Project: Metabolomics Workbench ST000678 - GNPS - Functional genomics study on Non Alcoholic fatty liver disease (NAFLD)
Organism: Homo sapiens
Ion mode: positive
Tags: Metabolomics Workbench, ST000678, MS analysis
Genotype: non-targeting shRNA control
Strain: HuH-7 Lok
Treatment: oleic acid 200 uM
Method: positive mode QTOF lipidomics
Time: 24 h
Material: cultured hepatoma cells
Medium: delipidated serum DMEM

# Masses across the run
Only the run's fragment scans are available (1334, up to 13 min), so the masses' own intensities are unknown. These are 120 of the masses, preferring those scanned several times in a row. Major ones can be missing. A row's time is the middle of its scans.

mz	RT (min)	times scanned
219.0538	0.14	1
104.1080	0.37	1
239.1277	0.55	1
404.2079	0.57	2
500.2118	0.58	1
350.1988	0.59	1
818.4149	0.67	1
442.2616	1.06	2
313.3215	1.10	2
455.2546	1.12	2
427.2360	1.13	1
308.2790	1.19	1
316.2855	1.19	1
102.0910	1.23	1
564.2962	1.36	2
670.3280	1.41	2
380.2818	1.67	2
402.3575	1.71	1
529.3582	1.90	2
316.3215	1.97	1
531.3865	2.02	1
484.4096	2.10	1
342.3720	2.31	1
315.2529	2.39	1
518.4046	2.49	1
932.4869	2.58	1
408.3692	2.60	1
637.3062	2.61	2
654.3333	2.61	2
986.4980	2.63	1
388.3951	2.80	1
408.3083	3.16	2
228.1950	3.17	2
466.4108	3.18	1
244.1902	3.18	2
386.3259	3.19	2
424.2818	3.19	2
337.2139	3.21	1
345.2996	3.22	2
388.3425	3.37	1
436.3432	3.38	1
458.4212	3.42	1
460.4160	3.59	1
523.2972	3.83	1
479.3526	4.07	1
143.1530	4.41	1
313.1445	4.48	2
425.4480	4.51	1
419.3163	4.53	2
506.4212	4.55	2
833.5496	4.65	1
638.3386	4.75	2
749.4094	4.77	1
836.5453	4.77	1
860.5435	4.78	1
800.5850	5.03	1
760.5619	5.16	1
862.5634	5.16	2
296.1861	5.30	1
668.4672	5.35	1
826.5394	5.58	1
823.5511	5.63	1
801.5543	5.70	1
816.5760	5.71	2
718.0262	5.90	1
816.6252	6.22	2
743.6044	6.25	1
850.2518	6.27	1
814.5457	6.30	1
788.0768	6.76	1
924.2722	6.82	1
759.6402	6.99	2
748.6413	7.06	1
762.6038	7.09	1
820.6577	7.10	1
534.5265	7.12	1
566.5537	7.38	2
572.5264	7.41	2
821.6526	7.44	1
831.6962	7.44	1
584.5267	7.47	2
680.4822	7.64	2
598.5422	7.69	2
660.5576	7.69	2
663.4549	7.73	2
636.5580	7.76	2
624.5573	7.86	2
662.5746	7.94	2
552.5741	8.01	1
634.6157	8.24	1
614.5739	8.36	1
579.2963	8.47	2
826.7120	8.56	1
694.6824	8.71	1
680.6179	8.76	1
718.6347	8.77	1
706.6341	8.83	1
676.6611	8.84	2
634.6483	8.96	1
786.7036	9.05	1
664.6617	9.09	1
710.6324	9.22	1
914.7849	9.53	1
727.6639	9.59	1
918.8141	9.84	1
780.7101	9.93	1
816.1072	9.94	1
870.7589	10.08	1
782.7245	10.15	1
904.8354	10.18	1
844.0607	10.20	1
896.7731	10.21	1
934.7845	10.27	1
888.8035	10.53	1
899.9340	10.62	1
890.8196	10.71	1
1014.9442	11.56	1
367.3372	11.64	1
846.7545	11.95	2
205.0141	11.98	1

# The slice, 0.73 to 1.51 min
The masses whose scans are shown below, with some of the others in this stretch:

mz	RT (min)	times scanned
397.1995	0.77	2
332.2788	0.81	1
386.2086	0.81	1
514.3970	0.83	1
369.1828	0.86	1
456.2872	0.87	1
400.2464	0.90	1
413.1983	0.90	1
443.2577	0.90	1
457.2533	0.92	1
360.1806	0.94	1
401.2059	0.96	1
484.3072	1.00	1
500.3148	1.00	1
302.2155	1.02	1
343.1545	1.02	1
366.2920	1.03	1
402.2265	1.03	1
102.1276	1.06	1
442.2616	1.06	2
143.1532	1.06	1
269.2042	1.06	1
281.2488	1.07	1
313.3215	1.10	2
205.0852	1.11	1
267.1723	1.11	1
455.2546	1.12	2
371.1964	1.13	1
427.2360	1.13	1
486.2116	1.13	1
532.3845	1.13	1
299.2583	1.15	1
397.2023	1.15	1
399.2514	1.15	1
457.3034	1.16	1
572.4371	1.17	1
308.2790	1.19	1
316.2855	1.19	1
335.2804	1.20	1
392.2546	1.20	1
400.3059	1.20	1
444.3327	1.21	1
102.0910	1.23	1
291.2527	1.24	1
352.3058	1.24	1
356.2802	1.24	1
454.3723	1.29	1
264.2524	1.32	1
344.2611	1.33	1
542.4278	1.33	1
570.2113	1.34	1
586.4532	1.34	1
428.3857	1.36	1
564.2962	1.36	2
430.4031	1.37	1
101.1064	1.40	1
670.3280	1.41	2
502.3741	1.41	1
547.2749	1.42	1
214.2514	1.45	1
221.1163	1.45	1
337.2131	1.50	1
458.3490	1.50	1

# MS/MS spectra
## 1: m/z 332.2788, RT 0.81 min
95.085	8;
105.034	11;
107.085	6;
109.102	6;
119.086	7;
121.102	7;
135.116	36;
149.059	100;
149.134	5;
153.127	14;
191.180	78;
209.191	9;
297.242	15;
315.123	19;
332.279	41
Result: Ion C18H38NO4+, likely [M+NH4]+ of C18H34O4; structure open.

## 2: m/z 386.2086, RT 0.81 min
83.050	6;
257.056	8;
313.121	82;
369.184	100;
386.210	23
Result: Ion formula probably C19H33NO5P+. Confidence 0.57.
Peaks: 257.056 C11H14O5P+; 313.121 C15H22O5P+ loss of C4H11N; 369.184 C19H30O5P+ loss of NH3; 386.210 precursor

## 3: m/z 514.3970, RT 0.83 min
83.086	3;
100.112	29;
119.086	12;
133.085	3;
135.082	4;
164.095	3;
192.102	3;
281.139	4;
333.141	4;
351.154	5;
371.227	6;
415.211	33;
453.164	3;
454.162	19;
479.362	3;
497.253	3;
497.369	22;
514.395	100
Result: Ion formula probably C25H56NO9+. A better scan would help confirm this.

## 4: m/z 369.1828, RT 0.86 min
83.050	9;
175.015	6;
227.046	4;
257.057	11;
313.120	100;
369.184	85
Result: Formula candidates: C19H30O5P+, score 0.54; C24H26NaO2+, score 0.09. If right, neutral C19H29O5P, [M+H]+. Under C19H30O5P+: assigned product ions: 313.120 C15H22O5P+, 257.057 C11H14O5P+, 227.046 C10H12O4P+, 175.015 C6H8O4P+. Precursor loses C4H8 to 313.120.

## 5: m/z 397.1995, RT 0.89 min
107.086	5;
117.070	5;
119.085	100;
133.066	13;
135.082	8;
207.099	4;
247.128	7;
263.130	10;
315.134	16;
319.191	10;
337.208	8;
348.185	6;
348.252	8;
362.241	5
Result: Ion formula probably C24H29O5+. A better scan would help confirm this. Confidence 0.76.
Structure candidates for C24H30O6 [M+H-H2O]+, most likely first: 15% Dimethyldibenzylidene sorbitol, Cc1ccc(C2OC3COC(c4ccc(C)c(C)c4)OC3C(C(O)CO)O2)cc1C; 5% Cc1ccc(C)c(C2OC3COC(c4cc(C)ccc4C)OC3C(C(O)CO)O2)c1; 80% something else
Peaks: 107.086 C8H11+; 117.070 C9H9+; 119.085 C9H11+; 133.066 C9H9O+

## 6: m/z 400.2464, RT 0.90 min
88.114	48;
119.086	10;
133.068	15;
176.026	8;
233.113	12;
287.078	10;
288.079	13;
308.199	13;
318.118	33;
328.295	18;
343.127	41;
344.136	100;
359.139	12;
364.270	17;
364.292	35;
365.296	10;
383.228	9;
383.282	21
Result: Precursor loses HCl to 364.270. Low-mass fragments fit 119.086 C9H11+.

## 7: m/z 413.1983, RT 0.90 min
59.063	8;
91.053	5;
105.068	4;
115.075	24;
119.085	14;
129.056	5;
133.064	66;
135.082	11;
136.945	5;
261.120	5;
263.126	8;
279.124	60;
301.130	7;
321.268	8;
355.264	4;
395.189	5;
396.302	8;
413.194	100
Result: Low-mass fragments fit 119.085 C9H11+, 91.053 C7H7+.

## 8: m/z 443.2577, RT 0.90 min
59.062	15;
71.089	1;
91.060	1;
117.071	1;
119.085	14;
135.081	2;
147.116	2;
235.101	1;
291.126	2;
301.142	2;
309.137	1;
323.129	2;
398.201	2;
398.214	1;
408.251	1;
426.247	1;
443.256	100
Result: Low-mass fragments fit 147.116 C11H15+, 119.085 C9H11+.

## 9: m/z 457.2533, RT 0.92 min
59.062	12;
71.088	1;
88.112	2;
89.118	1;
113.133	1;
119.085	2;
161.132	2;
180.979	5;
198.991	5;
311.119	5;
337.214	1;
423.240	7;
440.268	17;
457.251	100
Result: Low-mass fragments fit 161.132 C12H17+, 119.085 C9H11+, 88.112 C5H14N+.

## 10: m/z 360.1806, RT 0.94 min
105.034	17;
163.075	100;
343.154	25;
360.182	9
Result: [M+NH4]+ of C20H22O5; a weak lead is Di(propylene glycol) dibenzoate, CC(COCC(C)OC(=O)c1ccccc1)OC(=O)c1ccccc1 or something close to it. Confidence 0.58.
Structure candidates for C20H22O5 [M+NH4]+, most likely first: 40% Di(propylene glycol) dibenzoate, CC(COCC(C)OC(=O)c1ccccc1)OC(=O)c1ccccc1; 8% 3-(3-benzoyloxypropoxy)propyl benzoate, O=C(OCCCOCCCOC(=O)c1ccccc1)c1ccccc1; 4% 2-(2-benzoyloxypropoxy)propyl benzoate, CC(COC(=O)c1ccccc1)OCC(C)OC(=O)c1ccccc1; 3% 2-(1-benzoyloxypropan-2-yloxy)propyl benzoate, CC(COC(=O)c1ccccc1)OC(C)COC(=O)c1ccccc1; 45% something else
Peaks: 105.034 C7H5O+; 163.075 C10H11O2+; 343.154 C20H23O5+ loss of NH3; 360.182 precursor

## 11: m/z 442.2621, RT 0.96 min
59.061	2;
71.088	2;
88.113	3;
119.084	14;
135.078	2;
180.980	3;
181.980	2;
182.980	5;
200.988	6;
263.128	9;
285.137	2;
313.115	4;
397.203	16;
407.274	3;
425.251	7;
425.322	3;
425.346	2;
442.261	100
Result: Ion formula probably C27H32N5O+. Confidence 0.52.
Peaks: 88.113 C5H14N+; 119.084 C9H11+; 135.078 C7H9N3+•; 263.128 C16H15N4+; 285.137 C20H17N2+; 397.203 C25H25N4O+ loss of C2H7N; 442.261 precursor

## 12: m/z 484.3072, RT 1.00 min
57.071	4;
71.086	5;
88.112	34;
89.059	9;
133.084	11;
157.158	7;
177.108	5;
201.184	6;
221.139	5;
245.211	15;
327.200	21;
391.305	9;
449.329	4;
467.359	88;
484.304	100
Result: Low-mass fragments fit 89.059 C4H9O2+, 88.112 C5H14N+, 71.086 C5H11+.

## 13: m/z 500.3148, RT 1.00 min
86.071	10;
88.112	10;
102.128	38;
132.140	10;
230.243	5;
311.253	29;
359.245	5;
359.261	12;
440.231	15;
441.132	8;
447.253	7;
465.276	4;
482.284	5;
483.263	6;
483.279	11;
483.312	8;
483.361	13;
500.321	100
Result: Precursor loses H2O + NH3 to 465.276. Low-mass fragments fit 102.128 C6H16N+, 88.112 C5H14N+, 86.071 C3H8N3+.

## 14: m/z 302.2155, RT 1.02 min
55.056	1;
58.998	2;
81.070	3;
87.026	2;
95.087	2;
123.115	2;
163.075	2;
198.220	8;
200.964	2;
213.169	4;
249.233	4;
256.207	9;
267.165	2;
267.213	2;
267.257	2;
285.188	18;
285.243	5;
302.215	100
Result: Ion formula probably C16H32NO2S+. Confidence 0.67.
Peaks: 81.070 C6H9+; 87.026 C4H7S+; 198.220 C13H28N+; 256.207 C15H30NS+ loss of CH2O2; 285.188 C16H29O2S+ loss of NH3; 302.215 precursor

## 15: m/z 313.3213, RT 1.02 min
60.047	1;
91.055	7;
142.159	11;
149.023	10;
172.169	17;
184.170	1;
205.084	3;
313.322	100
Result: Ion C19H41N2O+, likely [M+H]+ of C19H40N2O; structure open. Confidence 0.89. Class: Carboxylic acids and derivatives.
Peaks: 91.055 C7H7+; 142.159 C9H20N+; 172.169 C10H22NO+; 184.170 C11H22NO+; 313.322 precursor

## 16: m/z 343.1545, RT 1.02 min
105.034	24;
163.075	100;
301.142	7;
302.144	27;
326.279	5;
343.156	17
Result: Appears at about the same time as scan 10, and the two masses fit one molecule, C20H22O5, as [M+NH4]+ there and [M+H]+ here. Without that clue: Formula candidates: C20H23O5+, score 0.70. Under C20H23O5+: assigned product ions: 301.142 C18H21O4+, 163.075 C10H11O2+, 105.034 C7H5O+.

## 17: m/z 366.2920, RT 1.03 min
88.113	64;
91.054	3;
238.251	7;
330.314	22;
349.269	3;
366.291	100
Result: Precursor loses HCl to 330.314. Low-mass fragments fit 88.113 C5H14N+.

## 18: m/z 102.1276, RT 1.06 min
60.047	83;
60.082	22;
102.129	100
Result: Ion formula probably C6H16N+.

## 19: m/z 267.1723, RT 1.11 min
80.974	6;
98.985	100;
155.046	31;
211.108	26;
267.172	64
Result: Tributyl phosphate, CCCCOP(=O)(OCCCC)OCCCC; C12H27O4P, [M+H]+. No standard was run. Confidence 0.92.
Structure candidates for C12H27O4P [M+H]+, most likely first: 92% Tributyl phosphate, CCCCOP(=O)(OCCCC)OCCCC; 8% something else
Peaks: 80.974 H2O3P+; 98.985 H4O4P+; 155.046 C4H12O4P+; 211.108 C8H20O4P+ loss of C4H8; 267.172 precursor

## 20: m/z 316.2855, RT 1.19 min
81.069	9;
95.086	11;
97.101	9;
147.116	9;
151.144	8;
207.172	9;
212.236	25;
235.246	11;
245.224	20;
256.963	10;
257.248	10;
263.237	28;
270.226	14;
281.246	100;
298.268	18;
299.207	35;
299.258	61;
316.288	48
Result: Ion formula C18H38NO3+; adduct and structure open. Confidence 1.00. Class: Fatty Acyls.
Peaks: 81.069 C6H9+; 95.086 C7H11+; 97.101 C7H13+; 212.236 C14H30N+; 257.248 C16H33O2+ loss of C2H5NO; 263.237 C18H31O+ loss of 2 H2O + NH3; 281.246 C18H33O2+ loss of H2O + NH3; 299.258 C18H35O3+ loss of NH3

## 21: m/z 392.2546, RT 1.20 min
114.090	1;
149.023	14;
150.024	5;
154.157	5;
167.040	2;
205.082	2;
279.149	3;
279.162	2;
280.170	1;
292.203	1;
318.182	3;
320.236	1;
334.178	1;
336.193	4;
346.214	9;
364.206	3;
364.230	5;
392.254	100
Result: Ion formula probably C21H34N3O4+. A better scan would help confirm this.

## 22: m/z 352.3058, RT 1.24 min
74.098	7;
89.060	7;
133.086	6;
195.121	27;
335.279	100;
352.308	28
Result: Ion C18H42NO5+, likely [M+NH4]+ of C18H38O5; structure open. Confidence 0.92. Class: Organooxygen compounds.
Structure candidates for C18H38O5 [M+NH4]+, most likely first: 49% 2-[2-[2-(2-decoxyethoxy)ethoxy]ethoxy]ethanol, CCCCCCCCCCOCCOCCOCCOCCO; 4% 2-[2-[2-[2-(8-methylnonoxy)ethoxy]ethoxy]ethoxy]ethanol, CC(C)CCCCCCCOCCOCCOCCOCCO; 47% something else
Peaks: 195.121 C8H19O5+; 335.279 C18H39O5+ loss of NH3; 352.308 precursor

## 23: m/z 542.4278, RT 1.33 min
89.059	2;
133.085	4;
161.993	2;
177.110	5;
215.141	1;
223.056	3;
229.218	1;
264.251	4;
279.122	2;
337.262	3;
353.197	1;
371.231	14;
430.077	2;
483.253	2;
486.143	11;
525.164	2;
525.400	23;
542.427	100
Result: Ion formula C27H60NO9+; adduct and structure open. A better scan would help confirm this.

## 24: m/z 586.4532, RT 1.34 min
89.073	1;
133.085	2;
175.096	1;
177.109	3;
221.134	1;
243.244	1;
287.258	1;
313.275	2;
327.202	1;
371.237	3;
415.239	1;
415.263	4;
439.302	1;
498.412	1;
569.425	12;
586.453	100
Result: Ion C29H64NO10+, likely [M+NH4]+ of C29H60O10; structure open. Confidence 0.90. Class: Organooxygen compounds. A better scan would help confirm this.
Structure candidates for C29H60O10 [M+NH4]+, most likely first: 22% CCCCCCCCCCCOCCOCCOCCOCCOCCOCCOCCOCCOCCO; 5% CCCCCCCCCC(C)OCCOCCOCCOCCOCCOCCOCCOCCOCCO (in silico); 73% something else
Peaks: 133.085 C6H13O3+; 175.096 C8H15O4+; 287.258 C17H35O3+; 327.202 C14H31O8+; 569.425 C29H61O10+ loss of NH3; 586.453 precursor

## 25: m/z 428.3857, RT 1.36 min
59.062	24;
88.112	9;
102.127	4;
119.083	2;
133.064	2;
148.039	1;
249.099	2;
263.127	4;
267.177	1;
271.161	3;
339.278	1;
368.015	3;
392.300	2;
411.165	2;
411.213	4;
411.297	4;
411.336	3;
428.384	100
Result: Low-mass fragments fit 102.127 C6H16N+, 88.112 C5H14N+.

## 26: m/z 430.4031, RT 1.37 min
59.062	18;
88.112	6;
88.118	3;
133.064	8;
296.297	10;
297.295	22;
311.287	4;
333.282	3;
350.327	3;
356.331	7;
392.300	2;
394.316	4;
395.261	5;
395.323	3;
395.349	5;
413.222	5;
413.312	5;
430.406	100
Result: Low-mass fragments fit 88.112 C5H14N+.

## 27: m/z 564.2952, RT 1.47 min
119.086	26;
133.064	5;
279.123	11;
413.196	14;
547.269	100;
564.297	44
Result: Ion formula probably C33H42NO7+. Confidence 0.57.
Peaks: 119.086 C9H11+; 133.064 C9H9O+; 279.123 C15H19O5+; 413.196 C24H29O6+; 547.269 C33H39O7+ loss of NH3; 564.297 precursor

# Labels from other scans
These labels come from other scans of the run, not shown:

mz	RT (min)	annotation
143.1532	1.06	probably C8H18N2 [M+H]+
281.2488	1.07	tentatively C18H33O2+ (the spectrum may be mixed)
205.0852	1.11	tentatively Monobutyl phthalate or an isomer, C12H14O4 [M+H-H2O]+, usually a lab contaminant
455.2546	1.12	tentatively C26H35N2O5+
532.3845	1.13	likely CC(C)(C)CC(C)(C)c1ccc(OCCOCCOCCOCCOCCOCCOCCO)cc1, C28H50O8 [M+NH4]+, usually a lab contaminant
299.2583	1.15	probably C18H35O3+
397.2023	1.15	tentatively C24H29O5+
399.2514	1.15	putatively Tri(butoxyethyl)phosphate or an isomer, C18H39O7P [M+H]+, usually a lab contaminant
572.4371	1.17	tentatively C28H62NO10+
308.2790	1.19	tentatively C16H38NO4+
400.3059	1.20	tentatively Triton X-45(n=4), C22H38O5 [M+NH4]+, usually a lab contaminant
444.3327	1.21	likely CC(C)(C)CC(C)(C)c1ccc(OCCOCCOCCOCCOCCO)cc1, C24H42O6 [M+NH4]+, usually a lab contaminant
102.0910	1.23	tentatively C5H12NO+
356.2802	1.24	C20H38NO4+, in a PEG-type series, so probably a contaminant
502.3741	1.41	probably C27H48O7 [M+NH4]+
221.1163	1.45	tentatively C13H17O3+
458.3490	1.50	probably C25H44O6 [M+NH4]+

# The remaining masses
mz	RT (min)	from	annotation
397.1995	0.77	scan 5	tentatively C24H29O5+
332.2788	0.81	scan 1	probably C18H34O4 [M+NH4]+
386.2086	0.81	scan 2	tentatively C19H33NO5P+
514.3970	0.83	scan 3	tentatively C25H56NO9+
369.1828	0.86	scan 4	unassigned
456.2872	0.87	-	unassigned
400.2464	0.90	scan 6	unassigned
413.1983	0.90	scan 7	unassigned
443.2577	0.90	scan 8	unassigned
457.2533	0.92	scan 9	unassigned
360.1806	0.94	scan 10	tentatively Di(propylene glycol) dibenzoate or an isomer, C20H22O5 [M+NH4]+, usually a lab contaminant
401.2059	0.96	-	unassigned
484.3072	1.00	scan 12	unassigned
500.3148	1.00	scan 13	unassigned
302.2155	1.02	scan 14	tentatively C16H32NO2S+
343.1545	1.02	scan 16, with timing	probably [M+H]+ of the molecule that gives 360.1806 (tentatively Di(propylene glycol) dibenzoate or an isomer), usually a lab contaminant
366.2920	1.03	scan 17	unassigned
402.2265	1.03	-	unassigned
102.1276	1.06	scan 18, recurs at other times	tentatively C6H16N+ (perhaps background, or a peak's tail)
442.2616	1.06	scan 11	tentatively C27H32N5O+
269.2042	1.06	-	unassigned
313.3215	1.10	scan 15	probably C19H40N2O [M+H]+
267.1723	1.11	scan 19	Tributyl phosphate, C12H27O4P [M+H]+, usually a lab contaminant
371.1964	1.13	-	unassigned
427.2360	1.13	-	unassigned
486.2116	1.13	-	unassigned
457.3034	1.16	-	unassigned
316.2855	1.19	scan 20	C18H38NO3+
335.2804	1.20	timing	probably [M+H]+ of the molecule that gives 352.3058 (C18H38O5)
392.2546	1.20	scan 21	tentatively C21H34N3O4+
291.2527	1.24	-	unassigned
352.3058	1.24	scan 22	probably C18H38O5 [M+NH4]+
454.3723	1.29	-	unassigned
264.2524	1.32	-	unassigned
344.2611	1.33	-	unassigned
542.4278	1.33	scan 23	probably C27H60NO9+
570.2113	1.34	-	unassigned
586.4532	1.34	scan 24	probably C29H60O10 [M+NH4]+
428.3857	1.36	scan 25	unassigned
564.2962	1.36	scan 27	tentatively C33H42NO7+
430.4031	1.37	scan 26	unassigned
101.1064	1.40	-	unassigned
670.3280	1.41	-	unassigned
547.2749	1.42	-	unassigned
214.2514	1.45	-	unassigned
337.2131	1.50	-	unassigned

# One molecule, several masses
- At 0.94 min, 2 masses probably come from one molecule, tentatively Di(propylene glycol) dibenzoate or an isomer (C20H22O5), usually a lab contaminant: 360.1806 [M+NH4]+ and 343.1545 [M+H]+.
- At 1.24 min, 2 masses probably come from one molecule, C18H38O5: 352.3058 [M+NH4]+ and 335.2804 [M+H]+.